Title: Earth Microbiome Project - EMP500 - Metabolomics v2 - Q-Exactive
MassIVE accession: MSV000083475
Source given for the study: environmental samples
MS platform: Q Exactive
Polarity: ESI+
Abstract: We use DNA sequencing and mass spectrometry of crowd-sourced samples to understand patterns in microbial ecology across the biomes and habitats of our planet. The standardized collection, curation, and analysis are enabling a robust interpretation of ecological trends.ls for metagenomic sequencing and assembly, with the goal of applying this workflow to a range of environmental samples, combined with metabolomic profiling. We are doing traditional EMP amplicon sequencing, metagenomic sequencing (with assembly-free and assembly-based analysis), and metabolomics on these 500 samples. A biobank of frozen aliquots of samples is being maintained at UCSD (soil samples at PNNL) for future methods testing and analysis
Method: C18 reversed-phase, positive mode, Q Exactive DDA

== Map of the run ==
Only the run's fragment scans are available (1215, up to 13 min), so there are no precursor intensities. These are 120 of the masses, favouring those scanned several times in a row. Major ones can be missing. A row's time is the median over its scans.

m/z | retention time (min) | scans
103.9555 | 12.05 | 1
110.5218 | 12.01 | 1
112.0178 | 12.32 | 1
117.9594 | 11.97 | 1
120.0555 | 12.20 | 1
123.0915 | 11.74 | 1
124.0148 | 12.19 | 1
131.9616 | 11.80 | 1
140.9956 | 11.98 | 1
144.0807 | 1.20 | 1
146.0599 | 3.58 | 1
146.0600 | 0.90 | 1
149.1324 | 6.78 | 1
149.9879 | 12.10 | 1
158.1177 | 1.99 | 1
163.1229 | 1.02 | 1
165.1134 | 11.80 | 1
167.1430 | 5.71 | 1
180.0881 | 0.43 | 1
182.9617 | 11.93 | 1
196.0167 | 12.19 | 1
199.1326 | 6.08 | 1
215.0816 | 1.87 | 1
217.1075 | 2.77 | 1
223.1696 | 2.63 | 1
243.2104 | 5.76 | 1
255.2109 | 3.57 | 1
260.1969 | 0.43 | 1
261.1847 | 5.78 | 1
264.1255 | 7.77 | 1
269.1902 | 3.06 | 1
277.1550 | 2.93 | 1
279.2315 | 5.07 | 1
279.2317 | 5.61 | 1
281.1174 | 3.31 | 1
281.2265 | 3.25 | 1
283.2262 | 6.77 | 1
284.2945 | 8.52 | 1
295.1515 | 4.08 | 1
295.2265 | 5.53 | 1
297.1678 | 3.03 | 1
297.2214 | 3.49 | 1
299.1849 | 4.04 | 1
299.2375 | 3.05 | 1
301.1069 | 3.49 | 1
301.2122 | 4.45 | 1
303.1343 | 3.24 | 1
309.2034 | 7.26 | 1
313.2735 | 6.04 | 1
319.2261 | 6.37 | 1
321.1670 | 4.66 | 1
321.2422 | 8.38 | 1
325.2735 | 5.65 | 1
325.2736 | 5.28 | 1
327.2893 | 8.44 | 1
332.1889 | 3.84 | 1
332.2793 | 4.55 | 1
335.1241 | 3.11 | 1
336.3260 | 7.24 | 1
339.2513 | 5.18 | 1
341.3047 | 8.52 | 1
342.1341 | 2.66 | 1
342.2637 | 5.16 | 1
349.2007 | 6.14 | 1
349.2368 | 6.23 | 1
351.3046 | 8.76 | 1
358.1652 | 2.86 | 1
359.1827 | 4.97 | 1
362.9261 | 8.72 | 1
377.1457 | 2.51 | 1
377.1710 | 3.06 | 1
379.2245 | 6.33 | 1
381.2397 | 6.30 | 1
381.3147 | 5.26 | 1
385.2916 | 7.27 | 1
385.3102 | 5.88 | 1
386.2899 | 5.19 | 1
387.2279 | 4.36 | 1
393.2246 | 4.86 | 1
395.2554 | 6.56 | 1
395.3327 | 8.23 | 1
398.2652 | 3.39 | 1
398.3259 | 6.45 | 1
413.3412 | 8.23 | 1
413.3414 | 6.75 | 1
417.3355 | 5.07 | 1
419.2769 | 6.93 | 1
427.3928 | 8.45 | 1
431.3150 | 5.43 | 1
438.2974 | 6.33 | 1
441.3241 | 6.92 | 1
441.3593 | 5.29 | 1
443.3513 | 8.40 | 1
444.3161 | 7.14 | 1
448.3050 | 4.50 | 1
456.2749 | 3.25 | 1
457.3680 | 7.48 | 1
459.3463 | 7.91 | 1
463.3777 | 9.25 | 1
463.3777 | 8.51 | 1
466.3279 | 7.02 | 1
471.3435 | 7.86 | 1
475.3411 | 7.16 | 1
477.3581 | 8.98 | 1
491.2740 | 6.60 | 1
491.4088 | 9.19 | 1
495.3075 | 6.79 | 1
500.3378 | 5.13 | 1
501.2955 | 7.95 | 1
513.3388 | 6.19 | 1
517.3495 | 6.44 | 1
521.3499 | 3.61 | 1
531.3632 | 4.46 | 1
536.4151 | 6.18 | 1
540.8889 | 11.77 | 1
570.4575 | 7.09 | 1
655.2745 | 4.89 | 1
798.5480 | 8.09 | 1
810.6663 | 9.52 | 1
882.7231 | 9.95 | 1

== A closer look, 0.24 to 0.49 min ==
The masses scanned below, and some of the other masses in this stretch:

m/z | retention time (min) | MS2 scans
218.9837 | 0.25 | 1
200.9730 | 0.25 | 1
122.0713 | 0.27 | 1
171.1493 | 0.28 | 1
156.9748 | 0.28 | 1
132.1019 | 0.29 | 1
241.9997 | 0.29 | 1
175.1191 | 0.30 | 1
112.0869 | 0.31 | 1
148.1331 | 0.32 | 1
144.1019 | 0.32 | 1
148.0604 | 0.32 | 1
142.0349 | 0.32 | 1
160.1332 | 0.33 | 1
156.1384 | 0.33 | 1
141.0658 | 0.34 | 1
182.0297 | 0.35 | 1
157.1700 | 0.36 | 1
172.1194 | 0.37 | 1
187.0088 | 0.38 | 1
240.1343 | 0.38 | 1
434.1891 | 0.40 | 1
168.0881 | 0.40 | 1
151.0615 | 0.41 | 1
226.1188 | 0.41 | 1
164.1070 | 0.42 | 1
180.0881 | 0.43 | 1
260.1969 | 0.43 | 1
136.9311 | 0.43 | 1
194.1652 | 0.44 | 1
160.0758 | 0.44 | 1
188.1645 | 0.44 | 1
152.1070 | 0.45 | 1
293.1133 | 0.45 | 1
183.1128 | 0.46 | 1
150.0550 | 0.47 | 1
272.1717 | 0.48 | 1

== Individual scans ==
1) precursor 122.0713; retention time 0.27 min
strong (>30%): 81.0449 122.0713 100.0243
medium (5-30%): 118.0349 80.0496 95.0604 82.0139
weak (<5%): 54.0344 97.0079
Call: The ion is C6H8N3+. (p = 1.00).
Peak formulas, by exact mass:
- 122.0713 C6H8N3+ (precursor)
- 95.0604 C5H7N2+ (loss of HCN)
- 81.0449 C4H5N2+ (loss of C2H3N)
- 80.0496 C5H6N+ (loss of CH2N2)
- 54.0344 C3H4N+ (loss of C3H4N2)

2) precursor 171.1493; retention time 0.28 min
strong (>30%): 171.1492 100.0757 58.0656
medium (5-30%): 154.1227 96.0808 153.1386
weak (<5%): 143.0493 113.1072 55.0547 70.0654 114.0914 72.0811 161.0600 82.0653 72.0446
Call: The ion is C9H19N2O+. (p = 0.99).
Peak formulas, by exact mass:
- 171.1492 C9H19N2O+ (precursor)
- 154.1227 C9H16NO+ (loss of NH3)
- 153.1386 C9H17N2+ (loss of H2O)
- 114.0914 C6H12NO+ (loss of C3H7N)
- 113.1072 C6H13N2+ (loss of C3H6O)
- 100.0757 C5H10NO+ (loss of C4H9N)
- 96.0808 C6H10N+ (loss of C3H9NO)
- 72.0811 C4H10N+ (loss of C5H9NO)
- 70.0654 C4H8N+
- 58.0656 C3H8N+
- 55.0547 C4H7+

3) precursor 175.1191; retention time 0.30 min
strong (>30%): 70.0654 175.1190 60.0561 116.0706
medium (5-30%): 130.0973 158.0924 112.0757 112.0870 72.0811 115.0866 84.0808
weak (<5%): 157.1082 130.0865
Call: [M+H]+, C6H14N4O2, C(=N)(N)NCCCC(N)C(=O)O, Arginine [level 2]. Belongs to Carboxylic acids and derivatives.
Peak formulas, by exact mass:
- 175.1190 C6H15N4O2+ (precursor)
- 158.0924 C6H12N3O2+ (loss of NH3)
- 157.1082 C6H13N4O+ (loss of H2O)
- 130.0973 C5H12N3O+ (loss of CH3NO)
- 116.0706 C5H10NO2+ (piece *CCCC(N)C(=O)O)
- 115.0866 C5H11N2O+ (loss of CH4N2O)
- 112.0870 C5H10N3+ (loss of CH5NO2)
- 72.0811 C4H10N+
- 70.0654 C4H8N+

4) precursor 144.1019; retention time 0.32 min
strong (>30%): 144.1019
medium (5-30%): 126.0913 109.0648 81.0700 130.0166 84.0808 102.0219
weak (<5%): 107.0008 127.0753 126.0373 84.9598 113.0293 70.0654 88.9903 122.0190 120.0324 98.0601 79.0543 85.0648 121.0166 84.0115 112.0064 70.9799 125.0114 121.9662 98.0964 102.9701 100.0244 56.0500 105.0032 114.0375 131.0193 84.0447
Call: The ion is C7H14NO2+. (p = 0.97).
Peak formulas, by exact mass:
- 144.1019 C7H14NO2+ (precursor)
- 127.0753 C7H11O2+ (loss of NH3)
- 126.0913 C7H12NO+ (loss of H2O)
- 109.0648 C7H9O+ (loss of H2O + NH3)
- 98.0964 C6H12N+ (loss of CH2O2)
- 98.0601 C5H8NO+ (loss of C2H6O)
- 85.0648 C5H9O+ (loss of C2H5NO)
- 84.0808 C5H10N+ (loss of C2H4O2)
- 84.0447 C4H6NO+ (loss of C3H8O)
- 81.0700 C6H9+ (loss of CH5NO2)
- 79.0543 C6H7+
- 70.0654 C4H8N+ (loss of C3H6O2)
- 56.0500 C3H6N+ (loss of C4H8O2)

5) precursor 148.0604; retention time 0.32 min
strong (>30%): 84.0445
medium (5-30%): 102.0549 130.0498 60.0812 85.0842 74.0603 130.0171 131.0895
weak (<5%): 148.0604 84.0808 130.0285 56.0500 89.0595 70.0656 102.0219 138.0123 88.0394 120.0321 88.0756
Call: Tentative: glutamic acid (C5H9NO4, [M+H]+), NC(CCC(=O)O)C(=O)O, or a close isomer. Compound class: Carboxylic acids and derivatives.
Peak formulas, by exact mass:
- 148.0604 C5H10NO4+ (precursor)
- 130.0498 C5H8NO3+ (loss of H2O)
- 102.0549 C4H8NO2+ (loss of CH2O2)
- 84.0445 C4H6NO+ (loss of CH2O2 + H2O)
- 56.0500 C3H6N+ (loss of C2H4O4)

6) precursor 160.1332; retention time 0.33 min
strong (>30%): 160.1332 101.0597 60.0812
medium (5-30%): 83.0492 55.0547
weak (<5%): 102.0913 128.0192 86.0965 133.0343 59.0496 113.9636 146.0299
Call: The ion is C8H18NO2+. (p = 1.00).
Peak formulas, by exact mass:
- 160.1332 C8H18NO2+ (precursor)
- 102.0913 C5H12NO+ (loss of C3H6O)
- 101.0597 C5H9O2+ (loss of C3H9N)
- 86.0965 C5H12N+ (loss of C3H6O2)
- 83.0492 C5H7O+
- 60.0812 C3H10N+
- 55.0547 C4H7+

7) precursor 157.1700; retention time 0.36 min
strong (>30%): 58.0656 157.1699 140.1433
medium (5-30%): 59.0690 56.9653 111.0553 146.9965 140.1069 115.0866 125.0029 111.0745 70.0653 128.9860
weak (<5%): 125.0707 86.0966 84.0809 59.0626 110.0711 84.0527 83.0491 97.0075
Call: Best ion formula, uncertain: C9H21N2+. The call may need more than this one scan. (p = 0.84).
Structure candidates for C9H20N2 [M+H]+, most likely first:
- 4-Amino-2,2,6,6-tetramethylpyridine, CC1(C)CC(N)CC(C)(C)N1: 0.38
- none of these: 0.62
Peak formulas, by exact mass:
- 157.1699 C9H21N2+ (precursor)
- 140.1433 C9H18N+ (loss of NH3)
- 86.0966 C5H12N+ (loss of C4H9N)
- 84.0809 C5H10N+ (loss of C4H11N)
- 70.0653 C4H8N+ (loss of C5H13N)
- 58.0656 C3H8N+ (loss of C6H13N)

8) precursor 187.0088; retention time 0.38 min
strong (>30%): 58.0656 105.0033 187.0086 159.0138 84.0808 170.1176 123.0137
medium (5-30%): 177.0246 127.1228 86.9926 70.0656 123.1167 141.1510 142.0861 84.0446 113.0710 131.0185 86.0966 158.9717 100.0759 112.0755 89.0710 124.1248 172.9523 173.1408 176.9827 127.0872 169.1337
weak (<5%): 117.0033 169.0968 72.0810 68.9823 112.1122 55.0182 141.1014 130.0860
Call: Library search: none. Formula: undetermined. Mass differences fit CO to 159.0138.

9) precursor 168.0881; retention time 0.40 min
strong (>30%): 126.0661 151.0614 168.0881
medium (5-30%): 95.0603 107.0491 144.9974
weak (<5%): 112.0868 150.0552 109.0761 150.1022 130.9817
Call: C6H10N5O+; most likely C6H9N5O as [M+H]+. No structure assigned. (p = 0.91).
Structure candidates for C6H9N5O [M+H]+, most likely first:
- 2-(4-methyl-6-oxo-1H-pyrimidin-2-yl)guanidine, Cc1cc(=O)[nH]c(N=C(N)N)n1: 0.46
- 2-Amino-2,3,6,7-tetrahydro-1H-pteridin-4-one, NC1NC(=O)C2=NCCN=C2N1: 0.12
- Cc1cnc(N=C(N)N)[nH]c1=O (in silico): 0.03
- none of these: 0.39
Peak formulas, by exact mass:
- 168.0881 C6H10N5O+ (precursor)
- 151.0614 C6H7N4O+ (loss of NH3)
- 126.0661 C5H8N3O+ (loss of CH2N2)
- 95.0603 C5H7N2+ (loss of CH3N3O)

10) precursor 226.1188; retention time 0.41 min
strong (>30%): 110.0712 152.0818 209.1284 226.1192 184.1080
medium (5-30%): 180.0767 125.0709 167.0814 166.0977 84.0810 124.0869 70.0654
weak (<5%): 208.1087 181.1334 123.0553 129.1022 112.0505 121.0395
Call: C10H16N3O3+; most likely C10H15N3O3 as [M+H]+. No structure assigned. (p = 0.98). Likely class: Carboxylic acids and derivatives.
Structure candidates for C10H15N3O3 [M+H]+, most likely first:
- ethyl (2S)-2-acetamido-3-(1H-imidazol-5-yl)propanoate, CCOC(=O)C(Cc1cnc[nH]1)NC(C)=O (in silico): 0.19
- none of these: 0.81
Peak formulas, by exact mass:
- 226.1192 C10H16N3O3+ (precursor)
- 208.1087 C10H14N3O2+ (loss of H2O)
- 184.1080 C8H14N3O2+ (loss of C2H2O)
- 180.0767 C8H10N3O2+ (loss of C2H6O)
- 167.0814 C8H11N2O2+ (loss of C2H5NO)
- 166.0977 C8H12N3O+ (loss of C2H4O2)
- 152.0818 C7H10N3O+ (loss of C3H6O2)
- 125.0709 C6H9N2O+
- 124.0869 C6H10N3+
- 110.0712 C5H8N3+
- 84.0810 C5H10N+
- 70.0654 C4H8N+

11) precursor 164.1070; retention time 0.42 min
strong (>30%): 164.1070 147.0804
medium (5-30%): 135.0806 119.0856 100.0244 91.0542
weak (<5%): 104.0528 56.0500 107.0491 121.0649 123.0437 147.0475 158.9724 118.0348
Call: The ion is C10H14NO+. (p = 1.00). Likely class: Tetrahydroisoquinolines.
Peak formulas, by exact mass:
- 164.1070 C10H14NO+ (precursor)
- 147.0804 C10H11O+ (loss of NH3)
- 135.0806 C9H11O+ (loss of CH3N)
- 119.0856 C9H11+ (loss of CH3NO)
- 91.0542 C7H7+ (loss of C3H7NO)

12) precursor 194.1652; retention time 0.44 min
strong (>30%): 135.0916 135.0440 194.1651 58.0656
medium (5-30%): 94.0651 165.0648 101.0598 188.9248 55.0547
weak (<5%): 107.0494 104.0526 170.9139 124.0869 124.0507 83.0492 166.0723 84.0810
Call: Best ion formula, uncertain: C11H20N3+. (p = 0.66).
Peak formulas, by exact mass:
- 194.1651 C11H20N3+ (precursor)
- 135.0916 C8H11N2+ (loss of C3H9N)
- 94.0651 C6H8N+
- 58.0656 C3H8N+
- 55.0547 C4H7+

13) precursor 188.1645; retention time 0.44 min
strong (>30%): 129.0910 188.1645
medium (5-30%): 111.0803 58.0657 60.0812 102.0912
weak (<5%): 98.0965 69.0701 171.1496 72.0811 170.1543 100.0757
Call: The ion is C10H22NO2+. (p = 1.00).
Structure candidates for C10H22NO2 [M]+, most likely first:
- (2-hydroxy-5-methyl-4-oxohexyl)-trimethylazanium, CC(C)C(=O)CC(O)C[N+](C)(C)C: 0.17
- CCCC(=O)CC(O)C[N+](C)(C)C (in silico): 0.13
- none of these: 0.70
Peak formulas, by exact mass:
- 188.1645 C10H22NO2+ (precursor)
- 129.0910 C7H13O2+ (loss of C3H9N)
- 111.0803 C7H11O+
- 102.0912 C5H12NO+ (loss of C5H10O)
- 98.0965 C6H12N+ (loss of C4H10O2)
- 60.0812 C3H10N+
- 58.0657 C3H8N+

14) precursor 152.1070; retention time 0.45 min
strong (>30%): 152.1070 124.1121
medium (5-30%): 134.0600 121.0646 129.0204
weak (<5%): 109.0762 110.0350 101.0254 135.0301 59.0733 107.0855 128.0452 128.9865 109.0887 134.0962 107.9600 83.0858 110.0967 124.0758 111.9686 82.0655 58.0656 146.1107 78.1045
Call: Best ion formula, uncertain: C9H14NO+. (p = 0.76).
Peak formulas, by exact mass:
- 152.1070 C9H14NO+ (precursor)
- 134.0962 C9H12N+ (loss of H2O)
- 124.1121 C8H14N+ (loss of CO)
- 121.0646 C8H9O+ (loss of CH5N)
- 107.0855 C8H11+ (loss of CH3NO)
- 83.0858 C6H11+ (loss of C3H3NO)

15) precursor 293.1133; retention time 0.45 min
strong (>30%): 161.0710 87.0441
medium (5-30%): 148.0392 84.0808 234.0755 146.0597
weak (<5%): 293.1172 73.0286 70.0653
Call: Best ion formula, uncertain: C14H17N2O5+. (p = 0.72).
Peak formulas, by exact mass:
- 234.0755 C12H12NO4+ (loss of C2H5NO)
- 161.0710 C9H9N2O+
- 148.0392 C8H6NO2+
- 146.0597 C9H8NO+
- 87.0441 C4H7O2+
- 84.0808 C5H10N+

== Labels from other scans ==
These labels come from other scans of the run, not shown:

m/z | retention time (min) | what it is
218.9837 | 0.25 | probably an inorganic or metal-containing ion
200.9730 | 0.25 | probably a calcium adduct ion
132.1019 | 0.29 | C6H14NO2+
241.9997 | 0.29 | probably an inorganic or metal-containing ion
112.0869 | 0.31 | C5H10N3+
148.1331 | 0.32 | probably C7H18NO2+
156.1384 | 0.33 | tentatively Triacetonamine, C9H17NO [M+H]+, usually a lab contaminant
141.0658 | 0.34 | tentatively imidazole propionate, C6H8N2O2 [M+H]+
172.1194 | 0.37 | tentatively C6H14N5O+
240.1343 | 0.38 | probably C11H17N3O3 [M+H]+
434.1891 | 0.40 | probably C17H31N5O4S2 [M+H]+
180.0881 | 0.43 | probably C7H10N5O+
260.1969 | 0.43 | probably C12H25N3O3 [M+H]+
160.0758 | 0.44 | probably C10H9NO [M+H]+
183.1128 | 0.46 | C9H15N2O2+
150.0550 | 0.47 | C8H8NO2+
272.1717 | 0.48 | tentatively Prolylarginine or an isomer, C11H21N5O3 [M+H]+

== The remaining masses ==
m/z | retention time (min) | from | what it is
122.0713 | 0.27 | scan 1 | C6H8N3+
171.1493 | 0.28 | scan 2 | C9H19N2O+
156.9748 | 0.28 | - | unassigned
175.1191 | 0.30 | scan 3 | putatively Arginine, C6H14N4O2 [M+H]+
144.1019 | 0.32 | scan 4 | C7H14NO2+
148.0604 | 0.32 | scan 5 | tentatively glutamic acid or an isomer, C5H9NO4 [M+H]+
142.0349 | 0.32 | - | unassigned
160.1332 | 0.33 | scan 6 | C8H18NO2+
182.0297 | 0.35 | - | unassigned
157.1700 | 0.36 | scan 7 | tentatively C9H21N2+
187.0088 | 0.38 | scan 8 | unassigned
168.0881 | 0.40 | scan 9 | probably C6H9N5O [M+H]+
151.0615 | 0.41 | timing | probably [M+H-NH3]+ of the molecule that gives 168.0881 (C6H9N5O)
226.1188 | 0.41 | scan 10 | probably C10H15N3O3 [M+H]+
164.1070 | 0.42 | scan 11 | C10H14NO+
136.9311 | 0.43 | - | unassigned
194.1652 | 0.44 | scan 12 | tentatively C11H20N3+
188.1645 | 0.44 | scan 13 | C10H22NO2+
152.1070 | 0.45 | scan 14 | tentatively C9H14NO+
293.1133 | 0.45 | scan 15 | tentatively C14H17N2O5+

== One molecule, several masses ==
- At 0.40 min, 2 masses probably come from one molecule, C6H9N5O: 168.0881 [M+H]+ and 151.0615 [M+H-NH3]+.